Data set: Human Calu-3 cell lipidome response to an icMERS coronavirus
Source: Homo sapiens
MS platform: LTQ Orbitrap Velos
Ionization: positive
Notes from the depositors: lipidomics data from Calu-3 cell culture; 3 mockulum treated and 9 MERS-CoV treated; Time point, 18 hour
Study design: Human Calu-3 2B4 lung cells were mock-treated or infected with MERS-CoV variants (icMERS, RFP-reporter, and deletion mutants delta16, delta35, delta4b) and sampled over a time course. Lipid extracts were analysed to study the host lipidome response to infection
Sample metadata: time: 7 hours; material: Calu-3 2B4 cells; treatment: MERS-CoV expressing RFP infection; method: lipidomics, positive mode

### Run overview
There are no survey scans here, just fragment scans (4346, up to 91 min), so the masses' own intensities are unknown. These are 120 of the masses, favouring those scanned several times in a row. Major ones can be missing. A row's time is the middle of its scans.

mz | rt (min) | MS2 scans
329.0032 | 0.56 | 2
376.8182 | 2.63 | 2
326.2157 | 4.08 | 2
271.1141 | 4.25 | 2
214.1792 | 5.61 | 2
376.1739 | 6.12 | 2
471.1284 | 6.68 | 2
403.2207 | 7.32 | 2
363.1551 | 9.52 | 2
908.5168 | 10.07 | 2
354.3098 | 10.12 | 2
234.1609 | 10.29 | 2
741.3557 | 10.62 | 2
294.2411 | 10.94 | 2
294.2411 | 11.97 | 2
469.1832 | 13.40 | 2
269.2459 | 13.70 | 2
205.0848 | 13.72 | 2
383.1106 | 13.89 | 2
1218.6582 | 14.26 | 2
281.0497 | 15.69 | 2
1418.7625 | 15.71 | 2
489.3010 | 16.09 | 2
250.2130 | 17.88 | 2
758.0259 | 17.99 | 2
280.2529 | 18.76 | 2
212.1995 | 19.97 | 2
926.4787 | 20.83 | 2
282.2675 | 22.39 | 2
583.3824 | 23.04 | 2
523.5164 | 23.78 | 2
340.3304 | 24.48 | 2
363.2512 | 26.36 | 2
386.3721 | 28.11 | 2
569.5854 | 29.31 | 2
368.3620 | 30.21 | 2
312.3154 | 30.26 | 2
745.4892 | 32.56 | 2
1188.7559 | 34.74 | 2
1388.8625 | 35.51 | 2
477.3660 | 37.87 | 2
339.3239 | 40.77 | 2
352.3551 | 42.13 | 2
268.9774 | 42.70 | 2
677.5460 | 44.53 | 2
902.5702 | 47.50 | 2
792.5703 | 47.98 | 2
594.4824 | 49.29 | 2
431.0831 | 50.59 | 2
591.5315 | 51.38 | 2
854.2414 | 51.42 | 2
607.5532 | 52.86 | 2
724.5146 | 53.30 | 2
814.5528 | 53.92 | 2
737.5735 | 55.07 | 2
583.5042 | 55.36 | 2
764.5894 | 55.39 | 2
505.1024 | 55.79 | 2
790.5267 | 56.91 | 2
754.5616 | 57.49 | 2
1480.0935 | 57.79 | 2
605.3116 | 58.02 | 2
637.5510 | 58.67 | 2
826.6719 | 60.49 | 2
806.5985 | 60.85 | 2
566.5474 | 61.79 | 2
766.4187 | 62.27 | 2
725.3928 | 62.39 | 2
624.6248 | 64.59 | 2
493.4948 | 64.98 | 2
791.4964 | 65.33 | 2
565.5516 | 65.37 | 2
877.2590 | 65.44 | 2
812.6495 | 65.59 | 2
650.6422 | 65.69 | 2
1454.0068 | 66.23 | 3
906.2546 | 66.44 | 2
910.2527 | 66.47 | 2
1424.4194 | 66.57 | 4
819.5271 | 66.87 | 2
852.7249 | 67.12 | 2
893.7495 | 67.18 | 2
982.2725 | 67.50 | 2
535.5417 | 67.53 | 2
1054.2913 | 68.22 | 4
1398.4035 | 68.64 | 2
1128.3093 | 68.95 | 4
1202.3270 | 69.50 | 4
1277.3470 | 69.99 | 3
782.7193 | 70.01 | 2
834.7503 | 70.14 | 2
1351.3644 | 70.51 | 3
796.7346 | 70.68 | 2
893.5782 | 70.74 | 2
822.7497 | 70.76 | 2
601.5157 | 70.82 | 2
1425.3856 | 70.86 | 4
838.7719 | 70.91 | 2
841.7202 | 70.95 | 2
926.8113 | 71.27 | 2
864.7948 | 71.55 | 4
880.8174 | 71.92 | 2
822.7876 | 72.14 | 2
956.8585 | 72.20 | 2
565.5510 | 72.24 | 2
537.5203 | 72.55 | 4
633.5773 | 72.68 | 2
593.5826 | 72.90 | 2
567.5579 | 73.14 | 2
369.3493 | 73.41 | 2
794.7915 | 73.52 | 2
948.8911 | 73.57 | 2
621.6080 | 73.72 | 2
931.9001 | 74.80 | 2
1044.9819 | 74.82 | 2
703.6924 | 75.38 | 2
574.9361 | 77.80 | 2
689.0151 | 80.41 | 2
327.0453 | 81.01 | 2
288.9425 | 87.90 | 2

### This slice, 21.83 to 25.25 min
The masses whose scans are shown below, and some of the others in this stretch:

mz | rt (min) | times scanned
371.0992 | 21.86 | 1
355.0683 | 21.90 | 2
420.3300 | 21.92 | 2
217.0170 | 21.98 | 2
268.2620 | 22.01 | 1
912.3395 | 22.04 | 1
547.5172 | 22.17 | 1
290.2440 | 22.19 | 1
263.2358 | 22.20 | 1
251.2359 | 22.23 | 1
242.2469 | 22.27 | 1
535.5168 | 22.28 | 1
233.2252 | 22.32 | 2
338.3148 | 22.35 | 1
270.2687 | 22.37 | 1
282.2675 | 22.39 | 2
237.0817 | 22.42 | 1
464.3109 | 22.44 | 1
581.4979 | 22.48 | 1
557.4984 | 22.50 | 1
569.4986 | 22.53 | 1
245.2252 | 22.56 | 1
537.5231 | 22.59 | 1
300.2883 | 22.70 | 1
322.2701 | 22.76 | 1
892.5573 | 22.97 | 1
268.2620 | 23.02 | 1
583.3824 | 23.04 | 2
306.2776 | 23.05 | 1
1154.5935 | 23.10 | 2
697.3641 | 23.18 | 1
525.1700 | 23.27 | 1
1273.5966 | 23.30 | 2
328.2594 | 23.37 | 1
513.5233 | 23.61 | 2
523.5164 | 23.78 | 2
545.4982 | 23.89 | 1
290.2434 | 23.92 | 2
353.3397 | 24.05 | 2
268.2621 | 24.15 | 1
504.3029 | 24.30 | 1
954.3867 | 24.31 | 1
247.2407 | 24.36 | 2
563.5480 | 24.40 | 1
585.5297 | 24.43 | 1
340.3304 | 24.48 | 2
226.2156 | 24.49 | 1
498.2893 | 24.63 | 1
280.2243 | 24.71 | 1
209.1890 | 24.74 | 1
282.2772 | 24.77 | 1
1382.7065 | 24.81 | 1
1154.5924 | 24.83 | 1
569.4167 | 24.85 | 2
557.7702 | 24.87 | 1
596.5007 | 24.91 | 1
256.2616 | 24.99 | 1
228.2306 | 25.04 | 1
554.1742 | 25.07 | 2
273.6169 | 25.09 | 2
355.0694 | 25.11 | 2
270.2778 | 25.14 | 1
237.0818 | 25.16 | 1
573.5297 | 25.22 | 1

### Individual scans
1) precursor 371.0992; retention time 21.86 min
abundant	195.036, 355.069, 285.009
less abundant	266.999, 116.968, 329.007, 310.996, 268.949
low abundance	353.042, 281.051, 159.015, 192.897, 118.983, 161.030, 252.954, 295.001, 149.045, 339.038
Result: Likely siloxane background ion.

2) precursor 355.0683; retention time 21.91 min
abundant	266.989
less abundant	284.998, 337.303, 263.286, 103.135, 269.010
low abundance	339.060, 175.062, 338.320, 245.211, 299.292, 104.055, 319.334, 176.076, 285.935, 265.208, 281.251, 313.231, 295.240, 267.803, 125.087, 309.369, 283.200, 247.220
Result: Likely siloxane background ion. This scan alone may not settle the call.

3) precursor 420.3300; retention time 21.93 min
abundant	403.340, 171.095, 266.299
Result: Ion formula probably C22H46NO6+. This scan alone may not settle the call. Much of the strong signal is not assigned to this ion.

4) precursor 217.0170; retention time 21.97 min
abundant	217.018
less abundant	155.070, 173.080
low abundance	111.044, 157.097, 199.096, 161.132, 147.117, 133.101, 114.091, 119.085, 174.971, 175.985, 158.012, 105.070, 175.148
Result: Low-mass fragments fit 111.044 C6H7O2+.

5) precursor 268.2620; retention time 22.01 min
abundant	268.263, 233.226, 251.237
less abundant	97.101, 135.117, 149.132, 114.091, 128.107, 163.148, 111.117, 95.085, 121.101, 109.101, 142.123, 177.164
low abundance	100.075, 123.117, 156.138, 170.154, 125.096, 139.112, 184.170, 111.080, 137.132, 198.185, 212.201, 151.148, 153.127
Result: A weak lead: FA 17:1 amide, C17H33NO, [M+H]+.
Peak assignments:
- 95.085: C7H11+
- 97.101: C7H13+
- 100.075: C5H10NO+
- 109.101: C8H13+
- 111.080: C7H11O+
- 111.117: C8H15+
- 114.091: C6H12NO+
- 121.101: C9H13+
- 123.117: C9H15+
- 125.096: C8H13O+
- 128.107: C7H14NO+
- 135.117: C10H15+
- 137.132: C10H17+
- 139.112: C9H15O+
- 142.123: C8H16NO+
- 151.148: C11H19+
- 153.127: C10H17O+
- 156.138: C9H18NO+
- 170.154: C10H20NO+
- 184.170: C11H22NO+
- 198.185: C12H24NO+
- 212.201: C13H26NO+
- 233.226: C17H29+
- 251.237: C17H31O+
- 268.263: C17H34NO+ (precursor)

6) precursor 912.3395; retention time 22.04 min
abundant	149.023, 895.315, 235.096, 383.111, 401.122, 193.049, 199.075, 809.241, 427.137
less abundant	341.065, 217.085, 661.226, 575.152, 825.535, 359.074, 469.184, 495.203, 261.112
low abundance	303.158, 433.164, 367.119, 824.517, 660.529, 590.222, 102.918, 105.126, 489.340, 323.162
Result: Ion C49H54NO16+, likely [M+NH4]+ of C49H50O16; structure open.
Peak assignments:
- 149.023: C8H5O3+
- 193.049: C10H9O4+
- 199.075: C13H11O2+
- 217.085: C13H13O3+
- 235.096: C13H15O4+
- 261.112: C15H17O4+
- 303.158: C18H23O4+
- 341.065: C18H13O7+
- 359.074: C18H15O8+
- 383.111: C21H19O7+
- 401.122: C21H21O8+
- 427.137: C23H23O8+
- 433.164: C26H25O6+
- 469.184: C26H29O8+
- 575.152: C31H27O11+
- 661.226: C36H37O12+
- 809.241: C44H41O15+
- 895.315: C49H51O16+

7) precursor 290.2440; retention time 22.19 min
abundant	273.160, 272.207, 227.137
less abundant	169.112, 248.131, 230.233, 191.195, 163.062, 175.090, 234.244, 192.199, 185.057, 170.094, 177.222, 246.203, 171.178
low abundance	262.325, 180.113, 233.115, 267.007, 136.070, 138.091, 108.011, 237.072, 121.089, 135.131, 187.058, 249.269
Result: Composition C17H33NNaO+; not identified further. Another ion of the same compound would help confirm this. Much of the strong signal is not assigned to this ion.

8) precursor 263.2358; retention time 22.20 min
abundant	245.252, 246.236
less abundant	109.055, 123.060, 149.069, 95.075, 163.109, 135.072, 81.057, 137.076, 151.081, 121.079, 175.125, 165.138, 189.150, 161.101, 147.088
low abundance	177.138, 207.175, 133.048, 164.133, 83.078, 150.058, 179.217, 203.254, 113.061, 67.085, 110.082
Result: Composition C18H31O+; not identified further. This scan alone may not settle the call. Much of the strong signal is not assigned to this ion.

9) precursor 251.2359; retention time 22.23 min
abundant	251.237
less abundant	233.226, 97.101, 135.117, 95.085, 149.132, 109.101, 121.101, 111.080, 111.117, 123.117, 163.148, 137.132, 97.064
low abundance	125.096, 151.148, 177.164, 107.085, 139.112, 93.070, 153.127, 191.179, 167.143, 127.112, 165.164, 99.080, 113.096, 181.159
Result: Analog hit: Lactobacillic acid | CCCCCCC1CC1CCCCCCCCCC(=O)O | [M+H-H2O]+ | delta -28.0313 | -C2H4. Ion formula C17H31O+.
Peak assignments:
- 93.070: C7H9+
- 95.085: C7H11+
- 97.064: C6H9O+
- 97.101: C7H13+
- 99.080: C6H11O+
- 107.085: C8H11+
- 109.101: C8H13+
- 111.080: C7H11O+
- 111.117: C8H15+
- 113.096: C7H13O+
- 121.101: C9H13+
- 123.117: C9H15+
- 125.096: C8H13O+
- 127.112: C8H15O+
- 135.117: C10H15+
- 137.132: C10H17+
- 139.112: C9H15O+
- 149.132: C11H17+
- 151.148: C11H19+
- 153.127: C10H17O+
- 163.148: C12H19+
- 165.164: C12H21+
- 167.143: C11H19O+
- 177.164: C13H21+
- 181.159: C12H21O+
- 191.179: C14H23+
- 233.226: C17H29+
- 251.237: C17H31O+ (precursor)

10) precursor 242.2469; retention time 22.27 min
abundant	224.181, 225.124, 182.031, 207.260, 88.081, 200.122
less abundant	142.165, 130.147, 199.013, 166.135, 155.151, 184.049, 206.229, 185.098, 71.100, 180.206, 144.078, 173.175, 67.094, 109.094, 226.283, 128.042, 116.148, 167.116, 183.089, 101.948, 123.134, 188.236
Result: Ion formula probably C15H32NO+. This scan alone may not settle the call. Much of the strong signal is not assigned to this ion.

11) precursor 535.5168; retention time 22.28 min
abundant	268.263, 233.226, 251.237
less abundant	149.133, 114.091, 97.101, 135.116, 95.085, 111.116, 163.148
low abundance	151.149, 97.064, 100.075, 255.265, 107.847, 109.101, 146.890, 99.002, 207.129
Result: Ion formula probably C34H67N2O2+.
Peak assignments:
- 95.085: C7H11+
- 97.101: C7H13+
- 100.075: C5H10NO+
- 111.116: C8H15+
- 114.091: C6H12NO+
- 135.116: C10H15+
- 149.133: C11H17+
- 163.148: C12H19+
- 233.226: C17H29+
- 251.237: C17H31O+
- 268.263: C17H34NO+

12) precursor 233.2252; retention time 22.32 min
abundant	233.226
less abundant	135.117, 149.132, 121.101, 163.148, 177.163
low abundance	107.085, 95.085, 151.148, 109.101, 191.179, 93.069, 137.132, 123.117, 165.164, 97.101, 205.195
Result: Composition C17H29+; not identified further.
Peak assignments:
- 93.069: C7H9+
- 95.085: C7H11+
- 97.101: C7H13+
- 107.085: C8H11+
- 109.101: C8H13+
- 121.101: C9H13+
- 123.117: C9H15+
- 135.117: C10H15+
- 137.132: C10H17+
- 149.132: C11H17+
- 151.148: C11H19+
- 163.148: C12H19+
- 165.164: C12H21+
- 177.163: C13H21+
- 191.179: C14H23+
- 233.226: C17H29+ (precursor)

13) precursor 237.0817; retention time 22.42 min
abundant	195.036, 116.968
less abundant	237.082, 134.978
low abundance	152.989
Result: Likely inorganic or metal-containing ion.

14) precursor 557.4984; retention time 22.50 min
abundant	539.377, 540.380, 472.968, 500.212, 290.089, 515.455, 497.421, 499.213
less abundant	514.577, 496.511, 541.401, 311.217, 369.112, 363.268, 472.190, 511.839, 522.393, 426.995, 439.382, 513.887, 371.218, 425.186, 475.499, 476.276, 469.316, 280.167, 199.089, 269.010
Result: Composition C34H66N2NaO2+; not identified further. Another ion of the same compound would help confirm this. Much of the strong signal is not assigned to this ion.

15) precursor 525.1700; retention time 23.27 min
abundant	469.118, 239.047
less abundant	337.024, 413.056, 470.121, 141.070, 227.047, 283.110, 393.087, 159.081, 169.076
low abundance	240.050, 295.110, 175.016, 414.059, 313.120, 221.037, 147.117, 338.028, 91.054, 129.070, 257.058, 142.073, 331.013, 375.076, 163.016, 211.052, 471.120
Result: Low-mass fragments fit 169.076 C11H9N2+, 141.070 C11H9+.

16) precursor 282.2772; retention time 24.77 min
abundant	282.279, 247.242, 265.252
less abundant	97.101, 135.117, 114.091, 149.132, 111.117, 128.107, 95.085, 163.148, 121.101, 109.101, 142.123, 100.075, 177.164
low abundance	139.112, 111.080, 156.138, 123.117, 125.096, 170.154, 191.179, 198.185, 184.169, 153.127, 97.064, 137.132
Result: A weak lead: FA 18:1 amide, C18H35NO, [M+H]+.
Peak assignments:
- 95.085: C7H11+
- 97.064: C6H9O+
- 97.101: C7H13+
- 100.075: C5H10NO+
- 109.101: C8H13+
- 111.080: C7H11O+
- 111.117: C8H15+
- 114.091: C6H12NO+
- 121.101: C9H13+
- 123.117: C9H15+
- 125.096: C8H13O+
- 128.107: C7H14NO+
- 135.117: C10H15+
- 137.132: C10H17+
- 139.112: C9H15O+
- 142.123: C8H16NO+
- 149.132: C11H17+
- 153.127: C10H17O+
- 156.138: C9H18NO+
- 170.154: C10H20NO+
- 184.169: C11H22NO+
- 198.185: C12H24NO+
- 247.242: C18H31+
- 265.252: C18H33O+
- 282.279: C18H36NO+ (precursor)

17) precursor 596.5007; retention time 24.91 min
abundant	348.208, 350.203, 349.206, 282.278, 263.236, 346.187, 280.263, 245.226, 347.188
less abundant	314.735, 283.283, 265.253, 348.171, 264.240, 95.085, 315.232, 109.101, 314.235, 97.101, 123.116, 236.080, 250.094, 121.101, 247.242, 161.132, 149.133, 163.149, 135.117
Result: Low-mass fragments fit 161.132 C12H17+, 149.133 C11H17+, 135.117 C10H15+, 123.116 C9H15+, 121.101 C9H13+, 109.101 C8H13+, 97.101 C7H13+, 95.085 C7H11+.

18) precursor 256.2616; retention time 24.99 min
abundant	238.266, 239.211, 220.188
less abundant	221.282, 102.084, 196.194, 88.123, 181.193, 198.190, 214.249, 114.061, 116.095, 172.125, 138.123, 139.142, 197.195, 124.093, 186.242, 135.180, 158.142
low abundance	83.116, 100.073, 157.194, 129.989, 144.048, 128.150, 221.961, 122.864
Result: Ion formula probably C16H34NO+. This scan alone may not settle the call. Much of the strong signal is not assigned to this ion.

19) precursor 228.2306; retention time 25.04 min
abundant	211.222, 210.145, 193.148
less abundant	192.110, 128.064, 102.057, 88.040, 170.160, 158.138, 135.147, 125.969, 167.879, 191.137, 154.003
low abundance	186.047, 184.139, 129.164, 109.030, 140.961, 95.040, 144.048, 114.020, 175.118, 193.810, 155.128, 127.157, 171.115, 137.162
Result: Ion formula probably C14H30NO+. This scan alone may not settle the call. Much of the strong signal is not assigned to this ion.

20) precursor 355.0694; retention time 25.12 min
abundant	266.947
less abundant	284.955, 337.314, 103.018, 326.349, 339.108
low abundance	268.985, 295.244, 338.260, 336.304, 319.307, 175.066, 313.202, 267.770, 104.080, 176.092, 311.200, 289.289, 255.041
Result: Likely siloxane background ion. This scan alone may not settle the call.

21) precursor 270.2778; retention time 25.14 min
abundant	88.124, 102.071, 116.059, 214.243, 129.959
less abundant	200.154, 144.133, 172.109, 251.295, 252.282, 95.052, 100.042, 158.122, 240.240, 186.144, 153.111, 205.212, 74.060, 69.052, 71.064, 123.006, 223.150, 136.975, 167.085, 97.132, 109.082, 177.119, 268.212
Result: Ion formula probably C17H36NO+.

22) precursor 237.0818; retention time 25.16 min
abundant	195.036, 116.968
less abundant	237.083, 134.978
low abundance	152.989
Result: Likely inorganic or metal-containing ion.

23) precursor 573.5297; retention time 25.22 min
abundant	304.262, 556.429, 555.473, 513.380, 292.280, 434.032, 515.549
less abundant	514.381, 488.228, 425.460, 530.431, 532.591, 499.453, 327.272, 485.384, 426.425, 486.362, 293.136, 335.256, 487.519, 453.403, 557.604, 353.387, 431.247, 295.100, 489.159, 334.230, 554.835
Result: Composition C35H70N2NaO2+; not identified further. Another ion of the same compound would help confirm this.

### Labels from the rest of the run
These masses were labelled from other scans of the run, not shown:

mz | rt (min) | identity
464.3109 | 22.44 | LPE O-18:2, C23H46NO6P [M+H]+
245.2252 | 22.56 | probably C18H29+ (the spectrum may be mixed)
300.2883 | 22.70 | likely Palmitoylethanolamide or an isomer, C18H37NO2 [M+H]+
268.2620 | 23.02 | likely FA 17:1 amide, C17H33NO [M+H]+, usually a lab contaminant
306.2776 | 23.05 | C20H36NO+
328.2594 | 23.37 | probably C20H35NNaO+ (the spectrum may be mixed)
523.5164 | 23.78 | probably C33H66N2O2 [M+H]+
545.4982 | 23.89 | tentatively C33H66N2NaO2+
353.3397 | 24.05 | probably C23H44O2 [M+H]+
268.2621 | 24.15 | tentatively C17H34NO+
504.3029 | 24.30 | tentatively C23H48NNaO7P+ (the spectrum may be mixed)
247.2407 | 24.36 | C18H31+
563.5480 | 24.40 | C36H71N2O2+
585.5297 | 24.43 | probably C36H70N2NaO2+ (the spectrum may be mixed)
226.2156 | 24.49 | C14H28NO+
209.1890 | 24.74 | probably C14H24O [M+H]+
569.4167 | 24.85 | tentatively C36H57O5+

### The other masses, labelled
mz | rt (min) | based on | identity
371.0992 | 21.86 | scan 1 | probably a siloxane background ion
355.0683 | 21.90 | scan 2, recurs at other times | probably a siloxane background ion (perhaps background, or a peak's tail)
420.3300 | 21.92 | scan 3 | tentatively C22H46NO6+ (the spectrum may be mixed)
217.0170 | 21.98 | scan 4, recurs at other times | not assigned (perhaps background, or a peak's tail)
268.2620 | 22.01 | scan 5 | tentatively FA 17:1 amide, C17H33NO [M+H]+, usually a lab contaminant
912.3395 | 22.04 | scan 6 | probably C49H50O16 [M+NH4]+
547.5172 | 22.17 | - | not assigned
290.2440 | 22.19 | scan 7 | probably C17H33NNaO+ (the spectrum may be mixed)
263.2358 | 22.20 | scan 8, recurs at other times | probably C18H31O+ (the spectrum may be mixed) (perhaps background, or a peak's tail)
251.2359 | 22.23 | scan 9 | C17H31O+
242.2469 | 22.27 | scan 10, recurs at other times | tentatively C15H32NO+ (the spectrum may be mixed) (perhaps background, or a peak's tail)
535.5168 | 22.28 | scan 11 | tentatively C34H67N2O2+
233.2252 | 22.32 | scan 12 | C17H29+
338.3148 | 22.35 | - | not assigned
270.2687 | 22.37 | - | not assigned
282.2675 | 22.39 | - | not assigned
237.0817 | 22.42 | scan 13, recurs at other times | probably an inorganic or metal-containing ion (perhaps background, or a peak's tail)
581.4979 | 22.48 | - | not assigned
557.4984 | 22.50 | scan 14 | probably C34H66N2NaO2+ (the spectrum may be mixed)
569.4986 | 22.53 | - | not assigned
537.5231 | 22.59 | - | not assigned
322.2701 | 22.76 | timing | probably [M+Na]+ of the molecule that gives 300.2883 (likely Palmitoylethanolamide or an isomer)
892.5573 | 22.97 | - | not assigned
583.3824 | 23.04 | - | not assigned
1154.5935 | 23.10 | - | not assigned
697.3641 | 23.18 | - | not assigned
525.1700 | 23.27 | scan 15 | not assigned
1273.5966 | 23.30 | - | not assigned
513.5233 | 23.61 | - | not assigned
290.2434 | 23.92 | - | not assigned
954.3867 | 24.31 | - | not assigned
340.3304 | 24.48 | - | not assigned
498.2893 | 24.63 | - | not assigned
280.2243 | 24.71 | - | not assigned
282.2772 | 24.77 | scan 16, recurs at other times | tentatively FA 18:1 amide, C18H35NO [M+H]+, usually a lab contaminant (perhaps background, or a peak's tail)
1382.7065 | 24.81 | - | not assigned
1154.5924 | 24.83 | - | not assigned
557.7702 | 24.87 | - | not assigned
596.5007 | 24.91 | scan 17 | not assigned
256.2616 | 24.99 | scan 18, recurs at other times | tentatively C16H34NO+ (the spectrum may be mixed) (perhaps background, or a peak's tail)
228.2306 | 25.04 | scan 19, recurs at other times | tentatively C14H30NO+ (the spectrum may be mixed) (perhaps background, or a peak's tail)
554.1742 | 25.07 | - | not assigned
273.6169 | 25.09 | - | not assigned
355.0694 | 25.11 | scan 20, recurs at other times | probably a siloxane background ion (perhaps background, or a peak's tail)
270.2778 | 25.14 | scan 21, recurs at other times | tentatively C17H36NO+ (perhaps background, or a peak's tail)
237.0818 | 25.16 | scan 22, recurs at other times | probably an inorganic or metal-containing ion (perhaps background, or a peak's tail)
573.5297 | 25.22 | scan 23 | probably C35H70N2NaO2+

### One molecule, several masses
- At 22.70 min, 2 masses probably come from one molecule, likely Palmitoylethanolamide or an isomer (C18H37NO2): 300.2883 [M+H]+ and 322.2701 [M+Na]+.